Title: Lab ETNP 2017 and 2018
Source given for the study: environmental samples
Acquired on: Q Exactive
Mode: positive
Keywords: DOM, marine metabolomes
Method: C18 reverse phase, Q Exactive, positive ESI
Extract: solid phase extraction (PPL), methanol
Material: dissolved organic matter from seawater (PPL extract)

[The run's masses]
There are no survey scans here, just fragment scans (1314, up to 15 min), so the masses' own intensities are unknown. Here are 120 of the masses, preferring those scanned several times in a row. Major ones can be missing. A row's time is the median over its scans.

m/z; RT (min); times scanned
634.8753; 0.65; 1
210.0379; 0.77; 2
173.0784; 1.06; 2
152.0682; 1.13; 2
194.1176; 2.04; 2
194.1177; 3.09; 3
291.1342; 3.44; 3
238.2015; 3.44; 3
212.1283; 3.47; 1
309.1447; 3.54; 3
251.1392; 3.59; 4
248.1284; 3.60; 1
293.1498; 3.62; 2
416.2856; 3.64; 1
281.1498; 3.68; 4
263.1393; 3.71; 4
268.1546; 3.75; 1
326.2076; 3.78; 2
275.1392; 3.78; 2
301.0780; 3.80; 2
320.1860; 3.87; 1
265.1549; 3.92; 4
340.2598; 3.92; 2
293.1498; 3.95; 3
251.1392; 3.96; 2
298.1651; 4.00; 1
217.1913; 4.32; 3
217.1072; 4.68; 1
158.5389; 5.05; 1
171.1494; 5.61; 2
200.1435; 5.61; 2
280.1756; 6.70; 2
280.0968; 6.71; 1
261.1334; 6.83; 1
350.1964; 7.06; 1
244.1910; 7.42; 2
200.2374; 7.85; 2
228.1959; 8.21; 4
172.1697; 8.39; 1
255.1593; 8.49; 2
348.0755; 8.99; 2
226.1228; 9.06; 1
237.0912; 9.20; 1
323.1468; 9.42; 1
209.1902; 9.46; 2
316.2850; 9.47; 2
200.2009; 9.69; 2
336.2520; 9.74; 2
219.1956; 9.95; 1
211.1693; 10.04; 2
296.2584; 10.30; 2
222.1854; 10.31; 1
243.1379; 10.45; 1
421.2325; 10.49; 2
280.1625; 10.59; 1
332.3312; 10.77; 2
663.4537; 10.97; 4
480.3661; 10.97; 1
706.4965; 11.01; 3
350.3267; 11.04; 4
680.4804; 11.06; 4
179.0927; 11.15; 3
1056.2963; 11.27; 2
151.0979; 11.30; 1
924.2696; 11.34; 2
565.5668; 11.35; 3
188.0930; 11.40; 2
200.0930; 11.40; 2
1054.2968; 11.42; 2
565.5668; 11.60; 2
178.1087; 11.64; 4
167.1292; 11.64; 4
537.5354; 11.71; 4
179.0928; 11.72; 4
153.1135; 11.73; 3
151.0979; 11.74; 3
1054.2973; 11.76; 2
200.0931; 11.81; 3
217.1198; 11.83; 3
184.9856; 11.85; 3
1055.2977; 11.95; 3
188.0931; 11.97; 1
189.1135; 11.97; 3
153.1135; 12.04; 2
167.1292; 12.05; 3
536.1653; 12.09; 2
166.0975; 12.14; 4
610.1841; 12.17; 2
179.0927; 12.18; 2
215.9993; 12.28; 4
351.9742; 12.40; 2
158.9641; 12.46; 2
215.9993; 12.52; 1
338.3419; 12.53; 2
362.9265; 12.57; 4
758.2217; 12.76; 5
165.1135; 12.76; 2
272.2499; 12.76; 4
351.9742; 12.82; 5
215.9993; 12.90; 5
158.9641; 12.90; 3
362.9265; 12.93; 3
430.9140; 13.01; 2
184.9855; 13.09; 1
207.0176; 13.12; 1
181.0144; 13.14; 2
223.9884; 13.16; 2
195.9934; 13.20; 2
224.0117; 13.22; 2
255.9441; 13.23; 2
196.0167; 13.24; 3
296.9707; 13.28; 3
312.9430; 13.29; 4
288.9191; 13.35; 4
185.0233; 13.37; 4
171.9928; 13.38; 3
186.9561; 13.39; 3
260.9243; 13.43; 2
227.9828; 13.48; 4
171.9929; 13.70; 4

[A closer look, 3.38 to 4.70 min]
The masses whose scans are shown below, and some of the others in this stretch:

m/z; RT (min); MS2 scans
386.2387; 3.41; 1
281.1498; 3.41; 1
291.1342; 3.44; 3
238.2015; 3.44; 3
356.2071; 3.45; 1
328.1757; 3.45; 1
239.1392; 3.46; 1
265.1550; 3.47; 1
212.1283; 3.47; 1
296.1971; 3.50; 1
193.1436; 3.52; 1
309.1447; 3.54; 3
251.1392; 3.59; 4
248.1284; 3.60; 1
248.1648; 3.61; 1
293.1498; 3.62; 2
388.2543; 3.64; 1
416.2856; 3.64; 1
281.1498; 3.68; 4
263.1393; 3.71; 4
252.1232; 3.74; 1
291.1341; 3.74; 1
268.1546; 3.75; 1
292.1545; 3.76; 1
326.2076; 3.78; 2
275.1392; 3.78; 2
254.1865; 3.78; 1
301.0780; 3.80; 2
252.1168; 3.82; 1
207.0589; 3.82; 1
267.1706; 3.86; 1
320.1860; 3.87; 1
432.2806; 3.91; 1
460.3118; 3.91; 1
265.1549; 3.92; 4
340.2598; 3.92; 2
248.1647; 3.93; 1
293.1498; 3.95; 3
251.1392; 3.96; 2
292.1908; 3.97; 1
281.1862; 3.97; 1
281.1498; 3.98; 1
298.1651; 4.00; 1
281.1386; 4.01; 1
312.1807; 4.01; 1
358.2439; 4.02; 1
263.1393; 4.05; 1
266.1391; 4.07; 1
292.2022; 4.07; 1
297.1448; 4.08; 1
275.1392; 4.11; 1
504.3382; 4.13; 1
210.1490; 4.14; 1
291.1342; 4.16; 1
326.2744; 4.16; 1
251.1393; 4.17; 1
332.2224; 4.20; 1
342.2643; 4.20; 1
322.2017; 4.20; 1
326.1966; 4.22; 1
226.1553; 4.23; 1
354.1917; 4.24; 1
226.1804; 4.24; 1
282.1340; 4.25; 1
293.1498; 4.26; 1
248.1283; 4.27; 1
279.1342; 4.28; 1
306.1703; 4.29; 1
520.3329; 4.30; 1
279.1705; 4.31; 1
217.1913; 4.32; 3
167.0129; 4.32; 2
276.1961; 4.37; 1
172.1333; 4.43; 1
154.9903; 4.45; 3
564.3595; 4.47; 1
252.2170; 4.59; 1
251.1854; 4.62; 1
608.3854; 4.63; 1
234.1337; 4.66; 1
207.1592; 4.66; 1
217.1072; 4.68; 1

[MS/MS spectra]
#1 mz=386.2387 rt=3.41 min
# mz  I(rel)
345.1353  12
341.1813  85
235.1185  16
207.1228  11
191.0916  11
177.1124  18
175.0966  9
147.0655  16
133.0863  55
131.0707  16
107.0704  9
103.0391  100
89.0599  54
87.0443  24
C16H36NO9+; most likely C16H32O9 as [M+NH4]+. No structure assigned. Confidence 0.96.
Fragment ions:
- 341.1813: C14H29O9+ (loss of C2H7N)
- 207.1228: C9H19O5+
- 191.0916: C8H15O5+
- 177.1124: C8H17O4+
- 175.0966: C8H15O4+
- 147.0655: C6H11O4+
- 133.0863: C6H13O3+
- 131.0707: C6H11O3+
- 107.0704: C4H11O3+
- 103.0391: C4H7O3+
- 89.0599: C4H9O2+
- 87.0443: C4H7O2+
Structure candidates for C16H32O9 [M+NH4]+, most likely first:
- CCOC(=O)COCCOCCOCCOCCOCCOCCO (14%)
- none of these (86%)

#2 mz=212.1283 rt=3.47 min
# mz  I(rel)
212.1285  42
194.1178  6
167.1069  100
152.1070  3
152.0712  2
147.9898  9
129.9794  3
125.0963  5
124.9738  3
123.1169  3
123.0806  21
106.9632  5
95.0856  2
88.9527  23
Composition C11H18NO3+; not identified further. Confidence 0.99.
Fragment ions:
- 212.1285: C11H18NO3+ (precursor)
- 194.1178: C11H16NO2+ (loss of H2O)
- 167.1069: C10H15O2+ (loss of CH3NO)
- 125.0963: C8H13O+ (loss of C3H5NO2)
- 123.0806: C8H11O+ (loss of C3H7NO2)

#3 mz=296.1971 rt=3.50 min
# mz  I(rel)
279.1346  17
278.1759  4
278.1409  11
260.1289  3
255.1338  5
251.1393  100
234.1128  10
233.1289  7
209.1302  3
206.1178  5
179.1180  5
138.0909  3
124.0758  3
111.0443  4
Mass differences fit C2H7N to 251.1393. Candidate ion formulas, none certain: C15H26N3O3+, score 0.31. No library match.

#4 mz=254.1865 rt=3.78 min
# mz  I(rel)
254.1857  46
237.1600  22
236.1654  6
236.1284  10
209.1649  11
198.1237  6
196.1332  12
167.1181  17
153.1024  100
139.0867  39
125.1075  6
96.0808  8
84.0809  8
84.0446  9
Ion formula probably C13H24N3O2+. Confidence 0.81.
Fragment ions:
- 254.1857: C13H24N3O2+ (precursor)
- 237.1600: C13H21N2O2+ (loss of NH3)
- 209.1649: C12H21N2O+ (loss of CH3NO)
- 198.1237: C9H16N3O2+ (loss of C4H8)
- 196.1332: C11H18NO2+ (loss of C2H6N2)
- 167.1181: C9H15N2O+ (loss of C4H9NO)
- 153.1024: C8H13N2O+
- 139.0867: C7H11N2O+
- 125.1075: C7H13N2+
- 96.0808: C6H10N+
- 84.0809: C5H10N+
- 84.0446: C4H6NO+

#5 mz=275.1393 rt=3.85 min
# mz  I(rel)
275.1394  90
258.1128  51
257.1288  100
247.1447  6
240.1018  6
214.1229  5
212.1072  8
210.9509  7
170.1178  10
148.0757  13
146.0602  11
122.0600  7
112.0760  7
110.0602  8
Composition C15H19N2O3+; not identified further. Confidence 0.99.
Fragment ions:
- 275.1394: C15H19N2O3+ (precursor)
- 258.1128: C15H16NO3+ (loss of NH3)
- 257.1288: C15H17N2O2+ (loss of H2O)
- 247.1447: C14H19N2O2+ (loss of CO)
- 240.1018: C15H14NO2+ (loss of H2O + NH3)
- 214.1229: C14H16NO+ (loss of CH3NO2)
- 212.1072: C14H14NO+ (loss of CH5NO2)
- 170.1178: C9H16NO2+
- 148.0757: C9H10NO+
- 146.0602: C9H8NO+
- 122.0600: C7H8NO+
- 112.0760: C6H10NO+
- 110.0602: C6H8NO+

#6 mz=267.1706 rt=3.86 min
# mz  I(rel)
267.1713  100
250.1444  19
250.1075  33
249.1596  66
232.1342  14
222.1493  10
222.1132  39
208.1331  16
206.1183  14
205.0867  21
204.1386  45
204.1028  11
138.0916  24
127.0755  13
Composition C14H23N2O3+; not identified further. Confidence 1.00.
Fragment ions:
- 267.1713: C14H23N2O3+ (precursor)
- 250.1444: C14H20NO3+ (loss of NH3)
- 249.1596: C14H21N2O2+ (loss of H2O)
- 232.1342: C14H18NO2+ (loss of H2O + NH3)
- 222.1493: C13H20NO2+ (loss of CH3NO)
- 222.1132: C12H16NO3+ (loss of C2H7N)
- 208.1331: C12H18NO2+ (loss of C2H5NO)
- 206.1183: C12H16NO2+ (loss of C2H7NO)
- 204.1386: C13H18NO+ (loss of CH5NO2)
- 204.1028: C12H14NO2+
- 138.0916: C8H12NO+
- 127.0755: C7H11O2+

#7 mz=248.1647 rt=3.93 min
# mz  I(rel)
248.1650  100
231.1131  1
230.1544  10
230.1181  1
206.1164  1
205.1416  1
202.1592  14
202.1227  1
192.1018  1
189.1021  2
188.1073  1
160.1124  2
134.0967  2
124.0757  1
C15H22NO2+; most likely C15H21NO2 as [M+H]+. No structure assigned. Confidence 0.93.
Fragment ions:
- 248.1650: C15H22NO2+ (precursor)
- 230.1544: C15H20NO+ (loss of H2O)
- 202.1592: C14H20N+ (loss of CH2O2)
- 202.1227: C13H16NO+ (loss of C2H6O)
- 192.1018: C11H14NO2+ (loss of C4H8)
- 188.1073: C12H14NO+ (loss of C3H8O)
- 160.1124: C11H14N+ (loss of C4H8O2)
- 134.0967: C9H12N+
- 124.0757: C7H10NO+

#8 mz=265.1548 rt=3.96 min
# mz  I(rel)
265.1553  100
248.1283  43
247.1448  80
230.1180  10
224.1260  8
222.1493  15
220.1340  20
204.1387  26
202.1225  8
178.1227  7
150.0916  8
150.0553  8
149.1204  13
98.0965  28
Composition C14H21N2O3+; not identified further. Confidence 0.98.
Fragment ions:
- 265.1553: C14H21N2O3+ (precursor)
- 248.1283: C14H18NO3+ (loss of NH3)
- 247.1448: C14H19N2O2+ (loss of H2O)
- 230.1180: C14H16NO2+ (loss of H2O + NH3)
- 222.1493: C13H20NO2+ (loss of HNCO)
- 220.1340: C13H18NO2+ (loss of CH3NO)
- 204.1387: C13H18NO+ (loss of CH3NO2)
- 202.1225: C13H16NO+ (loss of CH5NO2)
- 178.1227: C11H16NO+ (loss of C3H5NO2)
- 150.0916: C9H12NO+
- 150.0553: C8H8NO2+
- 149.1204: C10H15N+•
- 98.0965: C6H12N+

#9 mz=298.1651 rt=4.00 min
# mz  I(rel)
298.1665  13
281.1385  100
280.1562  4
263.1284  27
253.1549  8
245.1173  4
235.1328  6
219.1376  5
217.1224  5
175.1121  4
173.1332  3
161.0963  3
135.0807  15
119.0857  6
Composition C15H24NO5+; not identified further. Confidence 1.00.
Fragment ions:
- 298.1665: C15H24NO5+ (precursor)
- 281.1385: C15H21O5+ (loss of NH3)
- 263.1284: C15H19O4+ (loss of H2O + NH3)
- 245.1173: C15H17O3+ (loss of 2 H2O + NH3)
- 235.1328: C14H19O3+ (loss of CH5NO2)
- 219.1376: C14H19O2+ (loss of CH5NO3)
- 217.1224: C14H17O2+
- 175.1121: C12H15O+
- 135.0807: C9H11O+
- 119.0857: C9H11+

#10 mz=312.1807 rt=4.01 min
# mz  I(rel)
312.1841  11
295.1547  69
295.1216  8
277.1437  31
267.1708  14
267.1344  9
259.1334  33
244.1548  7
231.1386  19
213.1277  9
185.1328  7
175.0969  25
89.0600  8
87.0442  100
Composition C16H26NO5+; not identified further. Confidence 1.00.
Fragment ions:
- 312.1841: C16H26NO5+ (precursor)
- 295.1547: C16H23O5+ (loss of NH3)
- 277.1437: C16H21O4+ (loss of H2O + NH3)
- 259.1334: C16H19O3+ (loss of 2 H2O + NH3)
- 244.1548: C12H22NO4+ (loss of C4H4O)
- 231.1386: C15H19O2+
- 213.1277: C15H17O+
- 185.1328: C14H17+
- 175.0969: C8H15O4+
- 89.0600: C4H9O2+
- 87.0442: C4H7O2+

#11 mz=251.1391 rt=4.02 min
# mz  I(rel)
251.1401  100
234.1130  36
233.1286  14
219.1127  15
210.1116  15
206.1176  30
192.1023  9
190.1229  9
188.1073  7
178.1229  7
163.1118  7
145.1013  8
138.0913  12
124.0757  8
Composition C13H19N2O3+; not identified further. Confidence 0.99.
Fragment ions:
- 251.1401: C13H19N2O3+ (precursor)
- 234.1130: C13H16NO3+ (loss of NH3)
- 233.1286: C13H17N2O2+ (loss of H2O)
- 219.1127: C12H15N2O2+ (loss of CH4O)
- 206.1176: C12H16NO2+ (loss of CH3NO)
- 192.1023: C11H14NO2+ (loss of C2H5NO)
- 190.1229: C12H16NO+ (loss of CH3NO2)
- 188.1073: C12H14NO+ (loss of CH5NO2)
- 178.1229: C11H16NO+ (loss of C2H3NO2)
- 163.1118: C11H15O+ (loss of C2H4N2O2)
- 145.1013: C11H13+
- 138.0913: C8H12NO+
- 124.0757: C7H10NO+

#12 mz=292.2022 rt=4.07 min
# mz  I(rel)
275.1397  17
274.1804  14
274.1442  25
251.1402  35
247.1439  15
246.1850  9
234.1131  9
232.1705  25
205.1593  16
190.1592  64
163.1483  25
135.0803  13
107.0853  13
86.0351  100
Composition C16H26N3O2+; not identified further. This ion alone may not settle the call. Confidence 0.93.
Fragment ions:
- 247.1439: C14H19N2O2+ (loss of C2H7N)
- 232.1705: C15H22NO+ (loss of CH4N2O)
- 205.1593: C14H21O+ (loss of C2H5N3O)
- 190.1592: C13H20N+
- 163.1483: C12H19+
- 135.0803: C9H11O+
- 107.0853: C8H11+

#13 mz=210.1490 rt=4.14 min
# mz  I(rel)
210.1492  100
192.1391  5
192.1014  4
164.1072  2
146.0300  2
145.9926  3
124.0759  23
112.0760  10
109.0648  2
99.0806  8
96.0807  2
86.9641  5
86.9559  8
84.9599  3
Composition C12H20NO2+; not identified further. Confidence 1.00.
Fragment ions:
- 210.1492: C12H20NO2+ (precursor)
- 192.1391: C12H18NO+ (loss of H2O)
- 164.1072: C10H14NO+ (loss of C2H6O)
- 124.0759: C7H10NO+ (loss of C5H10O)
- 112.0760: C6H10NO+ (loss of C6H10O)
- 109.0648: C7H9O+
- 99.0806: C6H11O+
- 96.0807: C6H10N+

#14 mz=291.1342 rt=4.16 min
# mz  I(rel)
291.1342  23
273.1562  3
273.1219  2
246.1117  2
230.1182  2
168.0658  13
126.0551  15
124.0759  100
Composition C15H19N2O4+; not identified further. Confidence 0.99.
Fragment ions:
- 291.1342: C15H19N2O4+ (precursor)
- 168.0658: C8H10NO3+
- 126.0551: C6H8NO2+
- 124.0759: C7H10NO+

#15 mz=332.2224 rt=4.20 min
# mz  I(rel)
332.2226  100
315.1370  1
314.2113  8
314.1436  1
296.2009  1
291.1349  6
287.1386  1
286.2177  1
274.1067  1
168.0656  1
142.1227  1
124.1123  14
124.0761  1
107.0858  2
Composition C20H30NO3+; not identified further. Confidence 0.99.
Fragment ions:
- 332.2226: C20H30NO3+ (precursor)
- 314.2113: C20H28NO2+ (loss of H2O)
- 296.2009: C20H26NO+ (loss of 2 H2O)
- 286.2177: C19H28NO+ (loss of CH2O2)
- 168.0656: C8H10NO3+
- 142.1227: C8H16NO+
- 124.1123: C8H14N+
- 124.0761: C7H10NO+
- 107.0858: C8H11+

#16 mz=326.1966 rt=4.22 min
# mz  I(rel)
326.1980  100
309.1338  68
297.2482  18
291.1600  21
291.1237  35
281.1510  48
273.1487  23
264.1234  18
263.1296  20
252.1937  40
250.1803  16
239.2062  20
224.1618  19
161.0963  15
Ion formula probably C17H28NO5+. The call may need more than this one scan.

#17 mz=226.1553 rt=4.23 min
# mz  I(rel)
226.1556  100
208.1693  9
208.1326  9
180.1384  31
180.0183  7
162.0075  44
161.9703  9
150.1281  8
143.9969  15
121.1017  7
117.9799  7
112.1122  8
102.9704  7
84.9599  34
Fragments with one fitting formula: 150.1281 C10H16N+, 121.1017 C9H13+, 112.1122 C7H14N+. No formula scored well. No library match.

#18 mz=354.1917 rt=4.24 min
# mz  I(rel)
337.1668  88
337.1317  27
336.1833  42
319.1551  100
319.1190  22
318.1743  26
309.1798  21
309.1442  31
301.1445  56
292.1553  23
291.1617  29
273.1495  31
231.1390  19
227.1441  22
Composition C18H28NO6+; not identified further. Confidence 1.00.
Fragment ions:
- 319.1551: C18H23O5+ (loss of H2O + NH3)
- 301.1445: C18H21O4+ (loss of 2 H2O + NH3)
- 292.1553: C16H22NO4+ (loss of C2H6O2)
- 273.1495: C17H21O3+
- 231.1390: C15H19O2+
- 227.1441: C16H19O+

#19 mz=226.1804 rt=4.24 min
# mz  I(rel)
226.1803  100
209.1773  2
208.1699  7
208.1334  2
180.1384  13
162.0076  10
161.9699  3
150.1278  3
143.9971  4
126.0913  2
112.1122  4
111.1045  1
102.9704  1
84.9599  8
C13H24NO2+; most likely C13H23NO2 as [M+H]+. No structure assigned. Confidence 0.94.
Fragment ions:
- 226.1803: C13H24NO2+ (precursor)
- 208.1699: C13H22NO+ (loss of H2O)
- 180.1384: C11H18NO+ (loss of C2H6O)
- 150.1278: C10H16N+ (loss of C3H8O2)
- 126.0913: C7H12NO+
- 112.1122: C7H14N+

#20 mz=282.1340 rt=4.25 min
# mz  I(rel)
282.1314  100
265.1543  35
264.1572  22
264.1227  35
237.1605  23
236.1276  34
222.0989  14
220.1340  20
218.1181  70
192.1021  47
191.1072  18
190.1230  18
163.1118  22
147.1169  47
Composition C14H20NO5+; not identified further. Confidence 0.99.
Fragment ions:
- 282.1314: C14H20NO5+ (precursor)
- 264.1227: C14H18NO4+ (loss of H2O)
- 236.1276: C13H18NO3+ (loss of CH2O2)
- 220.1340: C13H18NO2+ (loss of CH2O3)
- 218.1181: C13H16NO2+ (loss of CH2O2 + H2O)
- 192.1021: C11H14NO2+ (loss of C3H6O3)
- 191.1072: C12H15O2+ (loss of C2H5NO3)
- 190.1230: C12H16NO+ (loss of C2H4O4)
- 163.1118: C11H15O+
- 147.1169: C11H15+

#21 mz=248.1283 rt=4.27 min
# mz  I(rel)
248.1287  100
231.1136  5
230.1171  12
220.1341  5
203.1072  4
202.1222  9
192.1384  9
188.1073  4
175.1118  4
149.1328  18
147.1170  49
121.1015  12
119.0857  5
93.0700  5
Composition C14H18NO3+; not identified further. Confidence 1.00.
Fragment ions:
- 248.1287: C14H18NO3+ (precursor)
- 230.1171: C14H16NO2+ (loss of H2O)
- 220.1341: C13H18NO2+ (loss of CO)
- 203.1072: C13H15O2+ (loss of CH3NO)
- 202.1222: C13H16NO+ (loss of CH2O2)
- 192.1384: C12H18NO+ (loss of C2O2)
- 188.1073: C12H14NO+ (loss of C2H4O2)
- 175.1118: C12H15O+ (loss of C2H3NO2)
- 149.1328: C11H17+ (loss of C3HNO3)
- 147.1170: C11H15+
- 121.1015: C9H13+
- 119.0857: C9H11+
- 93.0700: C7H9+

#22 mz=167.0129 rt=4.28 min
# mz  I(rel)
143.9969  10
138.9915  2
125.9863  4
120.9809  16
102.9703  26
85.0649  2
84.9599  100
Reads as inorganic or metal-containing ion. Confidence 0.80.

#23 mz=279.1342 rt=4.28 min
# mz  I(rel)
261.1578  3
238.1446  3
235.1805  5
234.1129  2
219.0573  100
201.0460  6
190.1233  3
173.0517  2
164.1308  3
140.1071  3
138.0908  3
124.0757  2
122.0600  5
Composition C14H19N2O4+; not identified further. A better scan would help confirm this.

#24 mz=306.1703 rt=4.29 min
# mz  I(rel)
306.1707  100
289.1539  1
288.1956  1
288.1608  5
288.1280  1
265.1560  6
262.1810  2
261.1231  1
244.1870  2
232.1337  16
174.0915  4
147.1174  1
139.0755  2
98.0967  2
Composition C17H24NO4+; not identified further. Confidence 0.99.
Fragment ions:
- 306.1707: C17H24NO4+ (precursor)
- 262.1810: C16H24NO2+ (loss of CO2)
- 232.1337: C14H18NO2+ (loss of C3H6O2)
- 174.0915: C11H12NO+
- 147.1174: C11H15+
- 139.0755: C8H11O2+
- 98.0967: C6H12N+

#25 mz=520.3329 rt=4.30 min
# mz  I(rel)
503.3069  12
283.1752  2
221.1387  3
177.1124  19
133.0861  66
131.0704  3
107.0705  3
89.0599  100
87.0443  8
[M+NH4]+, C22H46O12, OCCOCCOCCOCCOCCOCCOCCOCCOCCOCCOCCO, undecaethylene glycol [level 2] Regioisomers cannot be ruled out by MS2.
Fragment ions:
- 503.3069: C22H47O12+ (loss of NH3)
- 221.1387: C10H21O5+
- 177.1124: C8H17O4+
- 133.0861: C6H13O3+
- 131.0704: C6H11O3+
- 89.0599: C4H9O2+
- 87.0443: C4H7O2+

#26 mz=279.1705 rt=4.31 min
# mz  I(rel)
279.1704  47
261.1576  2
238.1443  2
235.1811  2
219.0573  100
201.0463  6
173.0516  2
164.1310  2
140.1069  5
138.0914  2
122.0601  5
Composition C15H23N2O3+; not identified further. A better scan would help confirm this.

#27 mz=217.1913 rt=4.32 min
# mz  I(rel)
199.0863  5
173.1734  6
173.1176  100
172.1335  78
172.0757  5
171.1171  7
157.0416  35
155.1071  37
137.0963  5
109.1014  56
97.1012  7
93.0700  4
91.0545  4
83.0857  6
Possibly a dimer of the ion at 109.1014. Mass differences fit C2H7N to 172.1335. Fragments with one fitting formula: 172.1335 C9H18NO2+, 109.1014 C8H13+, 97.1012 C7H13+, 83.0857 C6H11+. No formula scored well. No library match.

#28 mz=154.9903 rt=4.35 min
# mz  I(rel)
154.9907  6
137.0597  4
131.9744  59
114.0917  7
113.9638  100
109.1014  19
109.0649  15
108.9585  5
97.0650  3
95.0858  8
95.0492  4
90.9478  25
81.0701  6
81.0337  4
Likely iron adduct ion: FeC4H7N2O+. Confidence 0.92.

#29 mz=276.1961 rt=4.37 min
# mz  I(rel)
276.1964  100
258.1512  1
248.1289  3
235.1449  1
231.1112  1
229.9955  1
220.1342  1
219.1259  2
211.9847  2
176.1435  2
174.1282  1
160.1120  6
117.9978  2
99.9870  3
C17H26NO2+; most likely C17H25NO2 as [M+H]+. No structure assigned.

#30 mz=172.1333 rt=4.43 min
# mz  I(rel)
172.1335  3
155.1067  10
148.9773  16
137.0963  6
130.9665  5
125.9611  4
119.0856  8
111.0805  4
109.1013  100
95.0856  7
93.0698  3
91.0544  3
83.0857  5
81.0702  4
Composition C9H18NO2+; not identified further. Confidence 1.00.
Fragment ions:
- 172.1335: C9H18NO2+ (precursor)
- 155.1067: C9H15O2+ (loss of NH3)
- 137.0963: C9H13O+ (loss of H2O + NH3)
- 119.0856: C9H11+ (loss of 2 H2O + NH3)
- 111.0805: C7H11O+ (loss of C2H7NO)
- 109.1013: C8H13+ (loss of CH5NO2)
- 95.0856: C7H11+ (loss of C2H7NO2)
- 83.0857: C6H11+ (loss of C3H7NO2)
- 81.0702: C6H9+ (loss of C3H9NO2)

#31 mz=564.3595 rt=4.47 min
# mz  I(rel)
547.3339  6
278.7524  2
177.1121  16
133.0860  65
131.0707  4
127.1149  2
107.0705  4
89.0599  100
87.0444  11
C24H50O13, [M+NH4]+: dodecaethylene glycol or an isomer (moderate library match). OCCOCCOCCOCCOCCOCCOCCOCCOCCOCCOCCOCCO.
Fragment ions:
- 547.3339: C24H51O13+ (loss of NH3)
- 177.1121: C8H17O4+
- 133.0860: C6H13O3+
- 131.0707: C6H11O3+
- 89.0599: C4H9O2+
- 87.0444: C4H7O2+

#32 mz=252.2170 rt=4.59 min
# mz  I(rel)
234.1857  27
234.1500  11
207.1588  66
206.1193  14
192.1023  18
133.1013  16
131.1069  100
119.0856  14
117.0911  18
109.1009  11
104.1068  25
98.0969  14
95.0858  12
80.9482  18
Ion formula probably C12H30NO4+. Confidence 0.52.
Fragment ions:
- 207.1588: C10H23O4+ (loss of C2H7N)
- 133.1013: C10H13+
- 131.1069: C7H15O2+
- 119.0856: C9H11+
- 117.0911: C6H13O2+
- 109.1009: C8H13+
- 95.0858: C7H11+

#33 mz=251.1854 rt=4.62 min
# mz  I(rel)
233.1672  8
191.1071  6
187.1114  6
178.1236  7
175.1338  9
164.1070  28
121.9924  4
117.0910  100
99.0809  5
Candidate ion formulas, none certain: C12H27O5+, score 0.56. If right, neutral C12H26O5, [M+H]+. Assuming C12H27O5+: assigned product ions: 175.1338 C9H19O3+, 117.0910 C6H13O2+, 99.0809 C6H11O+. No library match.

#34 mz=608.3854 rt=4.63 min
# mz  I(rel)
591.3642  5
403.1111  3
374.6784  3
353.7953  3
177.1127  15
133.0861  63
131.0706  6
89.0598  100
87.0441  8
Formula C26H54O14, ion [M+NH4]+. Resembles HO-PEG13-OH (OCCOCCOCCOCCOCCOCCOCCOCCOCCOCCOCCOCCOCCO) but not peak for peak; possibly an isomer.
Fragment ions:
- 177.1127: C8H17O4+
- 133.0861: C6H13O3+
- 89.0598: C4H9O2+
- 87.0441: C4H7O2+

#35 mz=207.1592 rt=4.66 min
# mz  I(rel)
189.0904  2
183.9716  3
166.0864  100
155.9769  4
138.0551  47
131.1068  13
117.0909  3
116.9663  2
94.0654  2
Ion formula probably C10H23O4+. A better scan would help confirm this. Some main peaks are unassigned, so the spectrum may be mixed.

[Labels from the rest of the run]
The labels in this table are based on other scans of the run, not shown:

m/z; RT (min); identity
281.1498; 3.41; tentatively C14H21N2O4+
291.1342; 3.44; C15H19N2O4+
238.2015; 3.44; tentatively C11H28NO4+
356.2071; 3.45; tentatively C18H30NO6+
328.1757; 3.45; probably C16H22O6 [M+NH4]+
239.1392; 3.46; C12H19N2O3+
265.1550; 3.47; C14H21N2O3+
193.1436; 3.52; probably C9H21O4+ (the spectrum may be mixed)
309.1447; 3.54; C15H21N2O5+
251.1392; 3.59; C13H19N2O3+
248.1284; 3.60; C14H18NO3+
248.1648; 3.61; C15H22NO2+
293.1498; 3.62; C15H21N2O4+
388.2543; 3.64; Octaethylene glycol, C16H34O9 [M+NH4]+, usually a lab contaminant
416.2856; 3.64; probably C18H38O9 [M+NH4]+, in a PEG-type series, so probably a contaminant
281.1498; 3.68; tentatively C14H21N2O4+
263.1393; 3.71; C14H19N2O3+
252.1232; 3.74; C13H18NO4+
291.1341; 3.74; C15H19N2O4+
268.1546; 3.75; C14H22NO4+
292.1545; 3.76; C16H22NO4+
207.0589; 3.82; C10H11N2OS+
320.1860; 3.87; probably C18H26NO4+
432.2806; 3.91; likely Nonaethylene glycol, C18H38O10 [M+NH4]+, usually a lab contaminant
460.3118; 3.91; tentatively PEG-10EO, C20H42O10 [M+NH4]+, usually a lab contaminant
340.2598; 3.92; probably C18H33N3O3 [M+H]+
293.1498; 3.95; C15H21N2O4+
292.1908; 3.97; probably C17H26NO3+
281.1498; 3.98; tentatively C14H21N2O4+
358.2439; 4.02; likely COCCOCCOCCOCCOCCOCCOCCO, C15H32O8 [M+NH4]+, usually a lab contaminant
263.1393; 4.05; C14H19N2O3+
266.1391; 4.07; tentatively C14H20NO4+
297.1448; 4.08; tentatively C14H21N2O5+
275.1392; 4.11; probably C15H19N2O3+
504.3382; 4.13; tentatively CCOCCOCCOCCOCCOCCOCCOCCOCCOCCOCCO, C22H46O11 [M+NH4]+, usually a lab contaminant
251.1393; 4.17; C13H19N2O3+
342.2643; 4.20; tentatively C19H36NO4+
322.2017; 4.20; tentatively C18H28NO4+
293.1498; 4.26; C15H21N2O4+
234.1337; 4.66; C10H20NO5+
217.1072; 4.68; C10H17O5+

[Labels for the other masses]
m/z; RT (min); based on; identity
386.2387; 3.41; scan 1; probably C16H32O9 [M+NH4]+
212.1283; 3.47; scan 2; C11H18NO3+
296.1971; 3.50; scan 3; unknown
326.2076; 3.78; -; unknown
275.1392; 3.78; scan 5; C15H19N2O3+
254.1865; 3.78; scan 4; tentatively C13H24N3O2+
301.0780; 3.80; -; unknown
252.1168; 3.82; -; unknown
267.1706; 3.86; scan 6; C14H23N2O3+
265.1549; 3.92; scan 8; C14H21N2O3+
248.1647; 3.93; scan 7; probably C15H21NO2 [M+H]+
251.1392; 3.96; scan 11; C13H19N2O3+
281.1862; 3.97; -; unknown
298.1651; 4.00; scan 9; C15H24NO5+
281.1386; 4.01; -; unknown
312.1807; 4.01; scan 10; C16H26NO5+
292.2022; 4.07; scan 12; probably C16H26N3O2+
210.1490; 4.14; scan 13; C12H20NO2+
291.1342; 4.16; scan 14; C15H19N2O4+
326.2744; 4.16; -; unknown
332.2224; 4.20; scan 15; C20H30NO3+
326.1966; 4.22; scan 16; tentatively C17H28NO5+
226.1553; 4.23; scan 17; unknown
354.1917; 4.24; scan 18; C18H28NO6+
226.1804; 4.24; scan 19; probably C13H23NO2 [M+H]+
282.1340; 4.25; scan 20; C14H20NO5+
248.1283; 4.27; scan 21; C14H18NO3+
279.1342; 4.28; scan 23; probably C14H19N2O4+
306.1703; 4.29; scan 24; C17H24NO4+
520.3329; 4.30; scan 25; putatively undecaethylene glycol, C22H46O12 [M+NH4]+, usually a lab contaminant
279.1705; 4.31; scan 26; probably C15H23N2O3+
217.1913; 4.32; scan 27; unknown
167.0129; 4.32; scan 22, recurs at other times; probably an inorganic or metal-containing ion (perhaps background, or a peak's tail)
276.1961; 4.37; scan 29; probably C17H25NO2 [M+H]+
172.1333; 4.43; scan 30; C9H18NO2+
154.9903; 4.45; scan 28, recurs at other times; probably an iron adduct ion (perhaps background, or a peak's tail)
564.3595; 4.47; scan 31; tentatively dodecaethylene glycol or an isomer, C24H50O13 [M+NH4]+, usually a lab contaminant
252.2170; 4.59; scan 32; tentatively C12H30NO4+
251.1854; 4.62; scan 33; unknown
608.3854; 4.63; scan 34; tentatively HO-PEG13-OH or an isomer, C26H54O14 [M+NH4]+, usually a lab contaminant
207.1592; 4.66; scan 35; tentatively C10H23O4+ (the spectrum may be mixed)